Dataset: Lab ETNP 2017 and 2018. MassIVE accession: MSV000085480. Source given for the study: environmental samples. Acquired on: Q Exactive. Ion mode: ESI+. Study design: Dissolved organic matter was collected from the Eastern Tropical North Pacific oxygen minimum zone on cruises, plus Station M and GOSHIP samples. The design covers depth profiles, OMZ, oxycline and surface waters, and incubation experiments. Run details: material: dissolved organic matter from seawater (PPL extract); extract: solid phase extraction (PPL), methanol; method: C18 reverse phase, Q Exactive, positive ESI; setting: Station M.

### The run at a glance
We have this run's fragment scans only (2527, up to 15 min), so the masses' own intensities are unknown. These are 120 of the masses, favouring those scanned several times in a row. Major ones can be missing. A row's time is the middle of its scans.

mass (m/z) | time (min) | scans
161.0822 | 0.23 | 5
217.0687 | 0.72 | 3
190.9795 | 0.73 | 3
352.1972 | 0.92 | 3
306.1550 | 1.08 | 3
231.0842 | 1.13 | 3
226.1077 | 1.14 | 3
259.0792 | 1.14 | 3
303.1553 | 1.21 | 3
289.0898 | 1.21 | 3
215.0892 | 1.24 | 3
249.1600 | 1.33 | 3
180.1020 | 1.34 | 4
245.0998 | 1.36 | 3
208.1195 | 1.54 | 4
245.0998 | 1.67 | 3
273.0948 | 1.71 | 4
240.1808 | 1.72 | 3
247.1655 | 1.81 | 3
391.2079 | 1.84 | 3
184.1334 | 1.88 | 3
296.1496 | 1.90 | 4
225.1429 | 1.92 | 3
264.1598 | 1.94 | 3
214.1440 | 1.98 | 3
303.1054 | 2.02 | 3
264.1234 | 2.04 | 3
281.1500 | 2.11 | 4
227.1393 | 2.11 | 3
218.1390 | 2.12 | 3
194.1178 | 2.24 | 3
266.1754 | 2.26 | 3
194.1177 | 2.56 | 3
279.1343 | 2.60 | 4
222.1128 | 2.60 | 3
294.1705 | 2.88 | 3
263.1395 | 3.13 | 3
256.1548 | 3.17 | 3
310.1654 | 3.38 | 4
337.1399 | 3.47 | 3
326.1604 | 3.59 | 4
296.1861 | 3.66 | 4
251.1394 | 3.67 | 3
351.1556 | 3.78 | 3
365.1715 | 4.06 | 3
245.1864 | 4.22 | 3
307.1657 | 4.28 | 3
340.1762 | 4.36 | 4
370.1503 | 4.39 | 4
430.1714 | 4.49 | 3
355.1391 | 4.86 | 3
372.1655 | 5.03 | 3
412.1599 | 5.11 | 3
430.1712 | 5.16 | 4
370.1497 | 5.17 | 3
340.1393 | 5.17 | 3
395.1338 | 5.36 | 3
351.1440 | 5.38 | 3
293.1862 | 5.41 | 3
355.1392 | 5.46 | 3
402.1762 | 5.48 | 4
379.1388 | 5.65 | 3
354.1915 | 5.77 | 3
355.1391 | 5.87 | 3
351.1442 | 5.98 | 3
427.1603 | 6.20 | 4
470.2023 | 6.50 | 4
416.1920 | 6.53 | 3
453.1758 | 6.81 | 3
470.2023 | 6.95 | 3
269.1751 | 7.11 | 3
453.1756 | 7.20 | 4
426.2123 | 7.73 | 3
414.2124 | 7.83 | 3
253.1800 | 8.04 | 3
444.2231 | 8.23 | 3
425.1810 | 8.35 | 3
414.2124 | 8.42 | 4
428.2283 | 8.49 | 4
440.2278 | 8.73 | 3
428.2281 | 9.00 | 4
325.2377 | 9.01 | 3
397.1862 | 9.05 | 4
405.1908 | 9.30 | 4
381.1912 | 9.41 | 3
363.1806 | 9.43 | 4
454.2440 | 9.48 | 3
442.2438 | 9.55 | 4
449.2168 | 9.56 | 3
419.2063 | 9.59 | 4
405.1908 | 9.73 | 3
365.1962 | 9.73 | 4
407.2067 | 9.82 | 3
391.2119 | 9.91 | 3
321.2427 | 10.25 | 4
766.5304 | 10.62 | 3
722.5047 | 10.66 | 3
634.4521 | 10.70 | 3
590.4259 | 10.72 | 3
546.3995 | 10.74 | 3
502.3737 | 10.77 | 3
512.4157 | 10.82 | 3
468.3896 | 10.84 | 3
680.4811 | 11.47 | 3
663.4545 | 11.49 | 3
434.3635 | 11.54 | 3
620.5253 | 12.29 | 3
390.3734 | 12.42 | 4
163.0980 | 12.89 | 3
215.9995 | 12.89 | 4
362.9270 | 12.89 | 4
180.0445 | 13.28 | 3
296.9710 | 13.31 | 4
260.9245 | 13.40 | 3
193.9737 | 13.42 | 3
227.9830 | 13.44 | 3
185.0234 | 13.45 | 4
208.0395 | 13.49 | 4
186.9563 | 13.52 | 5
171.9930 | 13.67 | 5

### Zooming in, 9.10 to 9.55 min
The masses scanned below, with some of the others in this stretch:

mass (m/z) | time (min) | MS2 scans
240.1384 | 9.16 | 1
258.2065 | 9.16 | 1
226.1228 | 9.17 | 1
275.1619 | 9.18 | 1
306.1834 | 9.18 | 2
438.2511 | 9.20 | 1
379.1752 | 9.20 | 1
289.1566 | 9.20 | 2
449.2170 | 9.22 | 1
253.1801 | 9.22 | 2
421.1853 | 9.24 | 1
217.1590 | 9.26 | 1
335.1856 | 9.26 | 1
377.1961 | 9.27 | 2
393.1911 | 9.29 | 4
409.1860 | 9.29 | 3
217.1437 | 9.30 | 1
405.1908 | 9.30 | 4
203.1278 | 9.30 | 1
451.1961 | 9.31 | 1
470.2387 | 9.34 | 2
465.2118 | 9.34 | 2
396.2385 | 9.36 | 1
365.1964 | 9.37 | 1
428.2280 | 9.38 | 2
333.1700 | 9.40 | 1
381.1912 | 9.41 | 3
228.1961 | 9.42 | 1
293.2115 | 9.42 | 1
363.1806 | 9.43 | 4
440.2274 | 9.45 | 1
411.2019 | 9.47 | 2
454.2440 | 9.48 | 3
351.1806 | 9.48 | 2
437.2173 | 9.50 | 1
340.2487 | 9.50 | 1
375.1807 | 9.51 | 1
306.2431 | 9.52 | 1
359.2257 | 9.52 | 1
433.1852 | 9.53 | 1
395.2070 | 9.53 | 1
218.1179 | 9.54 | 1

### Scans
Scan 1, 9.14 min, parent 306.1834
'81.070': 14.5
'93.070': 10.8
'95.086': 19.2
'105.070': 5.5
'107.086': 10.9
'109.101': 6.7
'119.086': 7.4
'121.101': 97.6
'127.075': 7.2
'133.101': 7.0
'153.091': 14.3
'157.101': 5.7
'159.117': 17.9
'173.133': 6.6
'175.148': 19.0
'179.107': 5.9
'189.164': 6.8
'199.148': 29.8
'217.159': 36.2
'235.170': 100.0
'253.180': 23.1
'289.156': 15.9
Neutral losses: NH3 to 289.156. By mass alone: 173.133 C13H17+, 159.117 C12H15+, 157.101 C12H13+, 133.101 C10H13+, 127.075 C7H11O2+, 121.101 C9H13+, 119.086 C9H11+, 109.101 C8H13+, 107.086 C8H11+, 105.070 C8H9+, 95.086 C7H11+, 93.070 C7H9+, 81.070 C6H9+. No formula scored well. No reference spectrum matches.

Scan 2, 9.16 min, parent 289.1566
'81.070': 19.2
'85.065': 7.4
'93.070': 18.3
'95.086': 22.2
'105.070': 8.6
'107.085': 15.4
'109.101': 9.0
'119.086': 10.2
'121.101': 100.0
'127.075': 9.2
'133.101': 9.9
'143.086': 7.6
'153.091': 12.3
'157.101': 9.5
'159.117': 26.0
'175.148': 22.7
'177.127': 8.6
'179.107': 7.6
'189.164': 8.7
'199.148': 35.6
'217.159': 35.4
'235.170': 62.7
Tentative composition C16H26KO2+. This ion alone may not settle the call. Estimated probability 0.52.
Fragment ions: 235.170 C15H23O2+ (CH3K lost); 217.159 C15H21O+; 199.148 C15H19+; 189.164 C14H21+ (C2H5KO2 lost); 179.107 C11H15O2+; 177.127 C12H17O+; 175.148 C13H19+; 159.117 C12H15+; 157.101 C12H13+; 153.091 C9H13O2+; 143.086 C11H11+; 133.101 C10H13+; 127.075 C7H11O2+; 121.101 C9H13+; 119.086 C9H11+; 109.101 C8H13+; 107.085 C8H11+; 105.070 C8H9+; 95.086 C7H11+; 93.070 C7H9+; 85.065 C5H9O+; 81.070 C6H9+

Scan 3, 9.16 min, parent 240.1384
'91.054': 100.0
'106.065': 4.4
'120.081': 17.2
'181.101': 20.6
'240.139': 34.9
[M+H]+ of C16H17NO; best candidate, uncertain: N,N-dibenzylacetamide, CC(=O)N(Cc1ccccc1)Cc1ccccc1. Estimated probability 0.59.
Fragment ions: 240.139 precursor; 181.101 C14H13+ (C2H5NO lost); 120.081 C8H10N+; 106.065 C7H8N+; 91.054 C7H7+
Structure candidates for C16H17NO [M+H]+, most likely first: N,N-dibenzylacetamide, CC(=O)N(Cc1ccccc1)Cc1ccccc1 59%; not listed 41%

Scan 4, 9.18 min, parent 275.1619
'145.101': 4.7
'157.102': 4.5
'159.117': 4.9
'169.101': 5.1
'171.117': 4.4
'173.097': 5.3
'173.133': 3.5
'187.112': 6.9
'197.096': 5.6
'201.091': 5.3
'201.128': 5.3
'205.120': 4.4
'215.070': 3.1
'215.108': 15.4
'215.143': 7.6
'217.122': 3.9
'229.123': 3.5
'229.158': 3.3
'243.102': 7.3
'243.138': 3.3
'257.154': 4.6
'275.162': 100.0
Likely formula C15H24O3 ([M+Na]+, ion C15H24NaO3+). This ion alone may not settle the call. Estimated probability 0.89.
Fragment ions: 275.162 precursor; 215.143 C15H19O+; 205.120 C11H18NaO2+ (C4H6O lost); 201.128 C14H17O+; 187.112 C13H15O+; 173.133 C13H17+; 173.097 C12H13O+; 171.117 C13H15+; 169.101 C13H13+; 159.117 C12H15+; 157.102 C12H13+; 145.101 C11H13+

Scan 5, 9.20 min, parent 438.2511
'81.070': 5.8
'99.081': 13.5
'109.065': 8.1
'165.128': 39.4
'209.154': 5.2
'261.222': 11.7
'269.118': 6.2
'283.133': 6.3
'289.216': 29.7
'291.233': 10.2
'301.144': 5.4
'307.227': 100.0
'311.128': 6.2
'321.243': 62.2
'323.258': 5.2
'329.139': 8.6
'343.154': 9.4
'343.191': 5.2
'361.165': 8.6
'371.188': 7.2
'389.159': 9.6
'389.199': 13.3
By mass alone: 165.128 C11H17O+, 109.065 C7H9O+, 99.081 C6H11O+, 81.070 C6H9+. No formula scored well. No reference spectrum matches.

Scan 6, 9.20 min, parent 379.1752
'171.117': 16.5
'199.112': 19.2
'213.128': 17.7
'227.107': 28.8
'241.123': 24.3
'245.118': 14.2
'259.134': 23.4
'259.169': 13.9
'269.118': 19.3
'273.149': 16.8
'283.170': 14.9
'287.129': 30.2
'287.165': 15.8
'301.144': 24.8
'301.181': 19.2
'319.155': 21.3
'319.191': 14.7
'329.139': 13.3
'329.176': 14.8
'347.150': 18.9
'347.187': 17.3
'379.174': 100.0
Likely formula C20H26O7 ([M+H]+, ion C20H27O7+). Estimated probability 0.72.
Fragment ions: 379.174 precursor; 347.150 C19H23O6+ (CH4O lost); 329.139 C19H21O5+; 319.155 C18H23O5+ (C2H4O2 lost); 301.181 C19H25O3+ (CH2O4 lost); 301.144 C18H21O4+ (C2H6O3 lost); 287.165 C18H23O3+ (C2H4O4 lost); 287.129 C17H19O4+ (C3H8O3 lost); 283.170 C19H23O2+ (CH4O5 lost); 273.149 C17H21O3+; 269.118 C17H17O3+; 259.169 C17H23O2+; 259.134 C16H19O3+; 245.118 C15H17O3+; 241.123 C16H17O2+; 227.107 C15H15O2+; 213.128 C15H17O+; 199.112 C14H15O+; 171.117 C13H15+

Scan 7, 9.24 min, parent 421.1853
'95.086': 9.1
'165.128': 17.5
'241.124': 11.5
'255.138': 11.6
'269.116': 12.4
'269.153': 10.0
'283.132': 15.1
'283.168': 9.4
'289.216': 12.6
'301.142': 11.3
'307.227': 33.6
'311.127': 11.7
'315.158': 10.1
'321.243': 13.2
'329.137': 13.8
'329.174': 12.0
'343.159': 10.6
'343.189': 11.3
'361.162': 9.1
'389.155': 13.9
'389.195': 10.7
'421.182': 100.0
By mass alone: 165.128 C11H17O+, 95.086 C7H11+. No formula scored well. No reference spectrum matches.

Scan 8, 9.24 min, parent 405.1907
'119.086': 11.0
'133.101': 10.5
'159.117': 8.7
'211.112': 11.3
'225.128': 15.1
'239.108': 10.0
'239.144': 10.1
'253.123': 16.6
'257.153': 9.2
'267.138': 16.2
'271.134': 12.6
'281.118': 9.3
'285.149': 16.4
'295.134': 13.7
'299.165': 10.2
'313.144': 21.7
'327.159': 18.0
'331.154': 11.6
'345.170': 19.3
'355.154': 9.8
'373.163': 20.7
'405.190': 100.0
Composition C22H29O7+; not identified further. Estimated probability 1.00.
Fragment ions: 405.190 precursor; 355.154 C21H23O5+; 345.170 C20H25O5+ (C2H4O2 lost); 331.154 C19H23O5+ (C3H6O2 lost); 327.159 C20H23O4+ (C2H6O3 lost); 313.144 C19H21O4+ (C3H8O3 lost); 299.165 C19H23O3+; 295.134 C19H19O3+; 285.149 C18H21O3+; 271.134 C17H19O3+; 267.138 C18H19O2+; 253.123 C17H17O2+; 239.144 C17H19O+; 239.108 C16H15O2+; 225.128 C16H17O+; 211.112 C15H15O+; 159.117 C12H15+; 133.101 C10H13+; 119.086 C9H11+

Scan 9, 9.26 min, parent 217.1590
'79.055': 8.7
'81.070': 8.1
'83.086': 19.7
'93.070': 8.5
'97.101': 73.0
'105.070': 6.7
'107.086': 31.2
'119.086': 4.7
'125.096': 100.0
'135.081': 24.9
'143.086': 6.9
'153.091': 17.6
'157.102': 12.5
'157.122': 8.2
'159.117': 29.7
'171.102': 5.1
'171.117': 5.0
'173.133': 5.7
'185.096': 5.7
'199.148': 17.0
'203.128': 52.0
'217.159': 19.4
Composition C15H21O+; not identified further. Estimated probability 1.00.
Fragment ions: 217.159 precursor; 199.148 C15H19+ (H2O lost); 173.133 C13H17+ (C2H4O lost); 171.117 C13H15+ (C2H6O lost); 159.117 C12H15+ (C3H6O lost); 157.102 C12H13+ (C3H8O lost); 143.086 C11H11+ (C4H10O lost); 135.081 C9H11O+ (C6H10 lost); 125.096 C8H13O+ (C7H8 lost); 119.086 C9H11+ (C6H10O lost); 107.086 C8H11+; 105.070 C8H9+; 97.101 C7H13+; 93.070 C7H9+; 83.086 C6H11+; 81.070 C6H9+; 79.055 C6H7+

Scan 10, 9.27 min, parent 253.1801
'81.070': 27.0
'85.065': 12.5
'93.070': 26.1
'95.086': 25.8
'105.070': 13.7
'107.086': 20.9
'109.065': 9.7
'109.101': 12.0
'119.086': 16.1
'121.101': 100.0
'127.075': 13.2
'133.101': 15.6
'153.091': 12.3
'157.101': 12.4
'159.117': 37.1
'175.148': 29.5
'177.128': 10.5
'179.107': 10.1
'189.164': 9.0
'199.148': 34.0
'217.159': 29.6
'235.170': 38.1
Elutes with scan 4, and the two masses fit one molecule, C15H24O3, as [M+Na]+ there and [M+H]+ here. The ion is then C15H25O3+.
Fragment ions: 235.170 C15H23O2+ (H2O lost); 217.159 C15H21O+ (2 H2O lost); 199.148 C15H19+ (3 H2O lost); 189.164 C14H21+ (CH2O2 + H2O lost); 179.107 C11H15O2+ (C4H10O lost); 177.128 C12H17O+ (C3H8O2 lost); 175.148 C13H19+ (C2H6O3 lost); 159.117 C12H15+; 157.101 C12H13+; 153.091 C9H13O2+; 133.101 C10H13+; 127.075 C7H11O2+; 121.101 C9H13+; 119.086 C9H11+; 109.101 C8H13+; 109.065 C7H9O+; 107.086 C8H11+; 105.070 C8H9+; 95.086 C7H11+; 93.070 C7H9+; 85.065 C5H9O+; 81.070 C6H9+

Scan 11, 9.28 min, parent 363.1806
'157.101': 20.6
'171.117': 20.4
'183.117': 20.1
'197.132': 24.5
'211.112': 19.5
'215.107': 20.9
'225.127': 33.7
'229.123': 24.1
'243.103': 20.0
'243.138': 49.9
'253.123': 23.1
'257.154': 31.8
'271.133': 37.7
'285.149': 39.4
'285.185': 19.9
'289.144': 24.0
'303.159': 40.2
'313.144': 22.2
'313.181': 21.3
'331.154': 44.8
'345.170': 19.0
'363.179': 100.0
Composition C20H27O6+; not identified further. Estimated probability 1.00.
Fragment ions: 363.179 precursor; 345.170 C20H25O5+ (H2O lost); 331.154 C19H23O5+ (CH4O lost); 313.144 C19H21O4+; 303.159 C18H23O4+ (C2H4O2 lost); 289.144 C17H21O4+ (C3H6O2 lost); 285.185 C19H25O2+ (CH2O4 lost); 285.149 C18H21O3+ (C2H6O3 lost); 271.133 C17H19O3+ (C3H8O3 lost); 257.154 C17H21O2+; 253.123 C17H17O2+; 243.138 C16H19O2+; 243.103 C15H15O3+; 229.123 C15H17O2+; 225.127 C16H17O+; 215.107 C14H15O2+; 211.112 C15H15O+; 197.132 C15H17+; 183.117 C14H15+; 171.117 C13H15+; 157.101 C12H13+

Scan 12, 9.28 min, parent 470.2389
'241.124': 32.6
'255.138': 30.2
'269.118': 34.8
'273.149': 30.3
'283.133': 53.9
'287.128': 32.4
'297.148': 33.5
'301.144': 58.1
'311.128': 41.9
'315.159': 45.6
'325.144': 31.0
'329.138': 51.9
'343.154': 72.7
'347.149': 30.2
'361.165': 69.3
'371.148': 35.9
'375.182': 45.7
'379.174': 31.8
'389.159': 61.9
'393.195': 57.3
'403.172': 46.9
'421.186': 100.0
Likely formula C23H32O9 ([M+NH4]+, ion C23H36NO9+). Estimated probability 0.96.
Fragment ions: 421.186 C22H29O8+; 389.159 C21H25O7+; 361.165 C20H25O6+; 343.154 C20H23O5+; 325.144 C20H21O4+; 273.149 C17H21O3+; 255.138 C17H19O2+; 241.124 C16H17O2+

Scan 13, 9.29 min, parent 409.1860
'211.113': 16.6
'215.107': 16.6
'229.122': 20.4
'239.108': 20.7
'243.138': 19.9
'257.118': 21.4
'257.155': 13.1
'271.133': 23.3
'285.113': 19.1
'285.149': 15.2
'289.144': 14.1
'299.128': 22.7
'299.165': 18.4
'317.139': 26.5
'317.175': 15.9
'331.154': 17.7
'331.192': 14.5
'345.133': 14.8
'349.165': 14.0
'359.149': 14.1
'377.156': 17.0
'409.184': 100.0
Likely formula C21H28O8 ([M+H]+, ion C21H29O8+). Estimated probability 0.94.
Fragment ions: 409.184 precursor; 359.149 C20H23O6+; 349.165 C19H25O6+ (C2H4O2 lost); 345.133 C19H21O6+; 331.192 C20H27O4+ (CH2O4 lost); 331.154 C19H23O5+ (C2H6O3 lost); 317.175 C19H25O4+ (C2H4O4 lost); 317.139 C18H21O5+ (C3H8O3 lost); 299.165 C19H23O3+; 299.128 C18H19O4+; 289.144 C17H21O4+; 285.149 C18H21O3+; 271.133 C17H19O3+; 257.155 C17H21O2+; 257.118 C16H17O3+; 243.138 C16H19O2+; 229.122 C15H17O2+; 215.107 C14H15O2+; 211.113 C15H15O+

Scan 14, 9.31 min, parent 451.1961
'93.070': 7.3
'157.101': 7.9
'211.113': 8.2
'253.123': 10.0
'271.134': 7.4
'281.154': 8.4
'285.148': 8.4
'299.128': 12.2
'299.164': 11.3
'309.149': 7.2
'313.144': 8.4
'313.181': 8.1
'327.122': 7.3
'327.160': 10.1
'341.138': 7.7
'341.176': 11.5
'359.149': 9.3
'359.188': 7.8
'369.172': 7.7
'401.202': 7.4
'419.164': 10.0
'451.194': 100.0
Tentative composition C23H31O9+. A better scan would help confirm this. Estimated probability 0.77.
Fragment ions: 451.194 precursor; 359.149 C20H23O6+ (C3H8O3 lost); 341.176 C21H25O4+; 341.138 C20H21O5+; 327.160 C20H23O4+; 313.181 C20H25O3+; 313.144 C19H21O4+; 309.149 C20H21O3+; 299.164 C19H23O3+; 299.128 C18H19O4+; 285.148 C18H21O3+; 281.154 C19H21O2+; 271.134 C17H19O3+; 253.123 C17H17O2+; 211.113 C15H15O+; 157.101 C12H13+; 93.070 C7H9+

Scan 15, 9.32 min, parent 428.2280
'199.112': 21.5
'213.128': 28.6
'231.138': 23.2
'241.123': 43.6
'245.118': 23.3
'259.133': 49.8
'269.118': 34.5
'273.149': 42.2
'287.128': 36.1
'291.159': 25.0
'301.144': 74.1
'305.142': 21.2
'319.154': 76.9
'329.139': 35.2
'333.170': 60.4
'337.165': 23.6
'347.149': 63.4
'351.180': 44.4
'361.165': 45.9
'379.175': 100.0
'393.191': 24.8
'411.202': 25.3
Likely formula C21H30O8 ([M+NH4]+, ion C21H34NO8+). Estimated probability 0.96.
Fragment ions: 411.202 C21H31O8+ (NH3 lost); 393.191 C21H29O7+ (H2O + NH3 lost); 379.175 C20H27O7+; 361.165 C20H25O6+; 351.180 C19H27O6+ (C2H7NO2 lost); 347.149 C19H23O6+; 337.165 C18H25O6+ (C3H9NO2 lost); 333.170 C19H25O5+; 329.139 C19H21O5+; 319.154 C18H23O5+; 301.144 C18H21O4+; 291.159 C17H23O4+; 231.138 C15H19O2+; 213.128 C15H17O+; 199.112 C14H15O+

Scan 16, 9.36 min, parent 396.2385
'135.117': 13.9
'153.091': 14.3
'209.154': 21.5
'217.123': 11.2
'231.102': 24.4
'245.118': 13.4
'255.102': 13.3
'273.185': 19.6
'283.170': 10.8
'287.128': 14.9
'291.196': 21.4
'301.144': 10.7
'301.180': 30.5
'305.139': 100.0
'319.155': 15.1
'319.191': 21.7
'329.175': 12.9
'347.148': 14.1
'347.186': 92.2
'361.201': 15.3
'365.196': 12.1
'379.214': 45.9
Likely formula C21H30O6 ([M+NH4]+, ion C21H34NO6+). Estimated probability 0.98.
Fragment ions: 365.196 C20H29O6+ (CH5N lost); 361.201 C21H29O5+ (H2O + NH3 lost); 347.186 C20H27O5+; 329.175 C20H25O4+; 319.191 C19H27O4+ (C2H7NO2 lost); 319.155 C18H23O5+; 301.180 C19H25O3+; 301.144 C18H21O4+; 291.196 C18H27O3+; 283.170 C19H23O2+; 273.185 C18H25O2+; 217.123 C14H17O2+; 209.154 C13H21O2+; 153.091 C9H13O2+; 135.117 C10H15+

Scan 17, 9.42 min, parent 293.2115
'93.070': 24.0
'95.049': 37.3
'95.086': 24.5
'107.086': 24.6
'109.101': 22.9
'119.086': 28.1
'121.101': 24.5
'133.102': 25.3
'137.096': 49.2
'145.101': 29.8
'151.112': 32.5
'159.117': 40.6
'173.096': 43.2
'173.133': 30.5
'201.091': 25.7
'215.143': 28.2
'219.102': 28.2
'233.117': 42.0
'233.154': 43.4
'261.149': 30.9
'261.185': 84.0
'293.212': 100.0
Composition C18H29O3+; not identified further. Estimated probability 0.99.
Fragment ions: 293.212 precursor; 261.185 C17H25O2+ (CH4O lost); 233.154 C15H21O2+ (C3H8O lost); 215.143 C15H19O+; 173.133 C13H17+; 159.117 C12H15+; 151.112 C10H15O+; 145.101 C11H13+; 137.096 C9H13O+; 133.102 C10H13+; 121.101 C9H13+; 119.086 C9H11+; 109.101 C8H13+; 107.086 C8H11+; 95.086 C7H11+; 95.049 C6H7O+; 93.070 C7H9+

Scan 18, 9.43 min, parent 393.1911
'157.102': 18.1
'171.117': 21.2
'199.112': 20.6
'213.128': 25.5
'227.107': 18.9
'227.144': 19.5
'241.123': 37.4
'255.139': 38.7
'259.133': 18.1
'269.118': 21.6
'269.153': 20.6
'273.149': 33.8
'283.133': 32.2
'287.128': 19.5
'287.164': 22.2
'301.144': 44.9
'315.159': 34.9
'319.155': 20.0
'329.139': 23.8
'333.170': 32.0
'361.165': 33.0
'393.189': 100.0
Composition C21H29O7+; not identified further. Estimated probability 1.00.
Fragment ions: 393.189 precursor; 361.165 C20H25O6+ (CH4O lost); 333.170 C19H25O5+ (C2H4O2 lost); 329.139 C19H21O5+; 319.155 C18H23O5+ (C3H6O2 lost); 315.159 C19H23O4+ (C2H6O3 lost); 301.144 C18H21O4+ (C3H8O3 lost); 287.164 C18H23O3+; 287.128 C17H19O4+; 283.133 C18H19O3+; 273.149 C17H21O3+; 269.153 C18H21O2+; 259.133 C16H19O3+; 255.139 C17H19O2+; 241.123 C16H17O2+; 227.144 C16H19O+; 227.107 C15H15O2+; 213.128 C15H17O+; 199.112 C14H15O+; 171.117 C13H15+; 157.102 C12H13+

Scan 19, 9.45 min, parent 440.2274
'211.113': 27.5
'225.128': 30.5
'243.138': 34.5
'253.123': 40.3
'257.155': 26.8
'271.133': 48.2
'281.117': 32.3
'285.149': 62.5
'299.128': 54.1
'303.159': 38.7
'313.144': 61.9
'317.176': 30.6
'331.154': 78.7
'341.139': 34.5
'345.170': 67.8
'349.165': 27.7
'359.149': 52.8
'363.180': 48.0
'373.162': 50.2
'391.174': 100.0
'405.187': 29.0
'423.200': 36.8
Likely formula C22H30O8 ([M+NH4]+, ion C22H34NO8+). Estimated probability 0.97.
Fragment ions: 363.180 C20H27O6+ (C2H7NO2 lost); 359.149 C20H23O6+; 349.165 C19H25O6+ (C3H9NO2 lost); 345.170 C20H25O5+; 341.139 C20H21O5+; 331.154 C19H23O5+; 317.176 C19H25O4+; 313.144 C19H21O4+; 303.159 C18H23O4+; 243.138 C16H19O2+; 225.128 C16H17O+; 211.113 C15H15O+

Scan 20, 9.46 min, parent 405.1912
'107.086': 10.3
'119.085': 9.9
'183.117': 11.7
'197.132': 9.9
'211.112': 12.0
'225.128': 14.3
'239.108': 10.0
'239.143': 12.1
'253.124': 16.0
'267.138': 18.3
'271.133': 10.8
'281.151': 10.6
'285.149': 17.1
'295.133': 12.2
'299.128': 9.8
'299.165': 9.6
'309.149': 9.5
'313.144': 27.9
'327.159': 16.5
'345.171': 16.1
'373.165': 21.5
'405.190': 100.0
Composition C22H29O7+; not identified further. Estimated probability 1.00.
Fragment ions: 405.190 precursor; 373.165 C21H25O6+ (CH4O lost); 345.171 C20H25O5+ (C2H4O2 lost); 327.159 C20H23O4+ (C2H6O3 lost); 313.144 C19H21O4+ (C3H8O3 lost); 309.149 C20H21O3+; 299.165 C19H23O3+; 299.128 C18H19O4+; 295.133 C19H19O3+; 285.149 C18H21O3+; 271.133 C17H19O3+; 267.138 C18H19O2+; 239.143 C17H19O+; 239.108 C16H15O2+; 225.128 C16H17O+; 211.112 C15H15O+; 197.132 C15H17+; 183.117 C14H15+; 119.085 C9H11+; 107.086 C8H11+

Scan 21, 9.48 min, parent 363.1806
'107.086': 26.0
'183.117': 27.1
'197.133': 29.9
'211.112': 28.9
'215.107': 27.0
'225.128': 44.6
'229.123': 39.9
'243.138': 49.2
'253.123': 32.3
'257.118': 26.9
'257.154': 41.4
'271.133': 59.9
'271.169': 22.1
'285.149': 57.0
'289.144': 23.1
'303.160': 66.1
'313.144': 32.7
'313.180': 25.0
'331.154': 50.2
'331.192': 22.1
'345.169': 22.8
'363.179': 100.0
Composition C20H27O6+; not identified further. Estimated probability 1.00.
Fragment ions: 363.179 precursor; 331.154 C19H23O5+ (CH4O lost); 313.144 C19H21O4+; 303.160 C18H23O4+ (C2H4O2 lost); 289.144 C17H21O4+ (C3H6O2 lost); 285.149 C18H21O3+ (C2H6O3 lost); 271.169 C18H23O2+ (C2H4O4 lost); 271.133 C17H19O3+ (C3H8O3 lost); 257.154 C17H21O2+; 257.118 C16H17O3+; 253.123 C17H17O2+; 243.138 C16H19O2+; 229.123 C15H17O2+; 225.128 C16H17O+; 215.107 C14H15O2+; 211.112 C15H15O+; 197.133 C15H17+; 183.117 C14H15+; 107.086 C8H11+

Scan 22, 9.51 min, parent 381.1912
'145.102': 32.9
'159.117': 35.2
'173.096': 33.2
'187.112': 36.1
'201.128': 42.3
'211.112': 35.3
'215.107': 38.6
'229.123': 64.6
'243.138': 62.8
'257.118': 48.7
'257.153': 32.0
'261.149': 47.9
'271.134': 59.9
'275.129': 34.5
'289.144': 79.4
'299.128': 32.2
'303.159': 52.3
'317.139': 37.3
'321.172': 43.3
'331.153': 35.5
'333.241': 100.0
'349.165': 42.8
Likely formula C20H28O7 ([M+H]+, ion C20H29O7+). Estimated probability 0.92.
Fragment ions: 349.165 C19H25O6+ (CH4O lost); 317.139 C18H21O5+; 303.159 C18H23O4+ (C2H6O3 lost); 299.128 C18H19O4+; 289.144 C17H21O4+ (C3H8O3 lost); 275.129 C16H19O4+; 271.134 C17H19O3+; 261.149 C16H21O3+; 257.153 C17H21O2+; 243.138 C16H19O2+; 229.123 C15H17O2+; 215.107 C14H15O2+; 201.128 C14H17O+; 187.112 C13H15O+; 173.096 C12H13O+; 159.117 C12H15+; 145.102 C11H13+

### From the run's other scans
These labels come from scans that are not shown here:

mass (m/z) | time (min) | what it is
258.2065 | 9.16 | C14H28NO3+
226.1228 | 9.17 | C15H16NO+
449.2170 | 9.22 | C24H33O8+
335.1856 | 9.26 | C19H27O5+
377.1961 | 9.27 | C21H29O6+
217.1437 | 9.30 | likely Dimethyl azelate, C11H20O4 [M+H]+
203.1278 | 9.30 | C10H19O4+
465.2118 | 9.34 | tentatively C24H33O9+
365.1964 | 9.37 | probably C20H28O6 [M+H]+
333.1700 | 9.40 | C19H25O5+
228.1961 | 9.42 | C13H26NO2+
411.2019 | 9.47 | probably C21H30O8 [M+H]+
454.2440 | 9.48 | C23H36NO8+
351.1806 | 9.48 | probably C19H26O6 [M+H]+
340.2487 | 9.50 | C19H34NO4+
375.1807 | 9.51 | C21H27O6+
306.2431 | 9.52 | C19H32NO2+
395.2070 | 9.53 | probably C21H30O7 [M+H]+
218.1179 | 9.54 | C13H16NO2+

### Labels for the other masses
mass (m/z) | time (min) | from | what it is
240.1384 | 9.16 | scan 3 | tentatively N,N-dibenzylacetamide, C16H17NO [M+H]+
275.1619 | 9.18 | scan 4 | probably C15H24O3 [M+Na]+
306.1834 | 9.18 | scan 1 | unassigned
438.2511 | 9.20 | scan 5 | unassigned
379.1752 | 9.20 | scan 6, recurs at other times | probably C20H26O7 [M+H]+ (perhaps background, or a peak's tail)
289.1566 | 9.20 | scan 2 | tentatively C16H26KO2+
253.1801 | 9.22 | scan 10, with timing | probably [M+H]+ of the molecule that gives 275.1619 (C15H24O3)
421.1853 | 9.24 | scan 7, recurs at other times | unassigned (perhaps background, or a peak's tail)
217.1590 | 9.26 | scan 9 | C15H21O+
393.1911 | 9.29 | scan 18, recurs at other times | C21H29O7+ (perhaps background, or a peak's tail)
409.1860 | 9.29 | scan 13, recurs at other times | probably C21H28O8 [M+H]+ (perhaps background, or a peak's tail)
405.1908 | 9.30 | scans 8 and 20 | C22H29O7+
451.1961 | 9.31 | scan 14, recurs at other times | tentatively C23H31O9+ (perhaps background, or a peak's tail)
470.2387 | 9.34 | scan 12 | probably C23H32O9 [M+NH4]+
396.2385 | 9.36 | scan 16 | probably C21H30O6 [M+NH4]+
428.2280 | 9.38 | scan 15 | probably C21H30O8 [M+NH4]+
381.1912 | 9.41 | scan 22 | probably C20H28O7 [M+H]+
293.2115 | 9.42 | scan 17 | C18H29O3+
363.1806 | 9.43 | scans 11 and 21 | C20H27O6+
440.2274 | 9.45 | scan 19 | probably C22H30O8 [M+NH4]+
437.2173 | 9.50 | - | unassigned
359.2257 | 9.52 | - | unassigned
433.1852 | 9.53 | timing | probably [M+Na]+ of the molecule that gives 411.2019 (C21H30O8)

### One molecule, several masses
- At 9.18 min, 2 masses probably come from one molecule, C15H24O3: 275.1619 [M+Na]+ and 253.1801 [M+H]+.
- At 9.47 min, 2 masses probably come from one molecule, C21H30O8: 411.2019 [M+H]+ and 433.1852 [M+Na]+.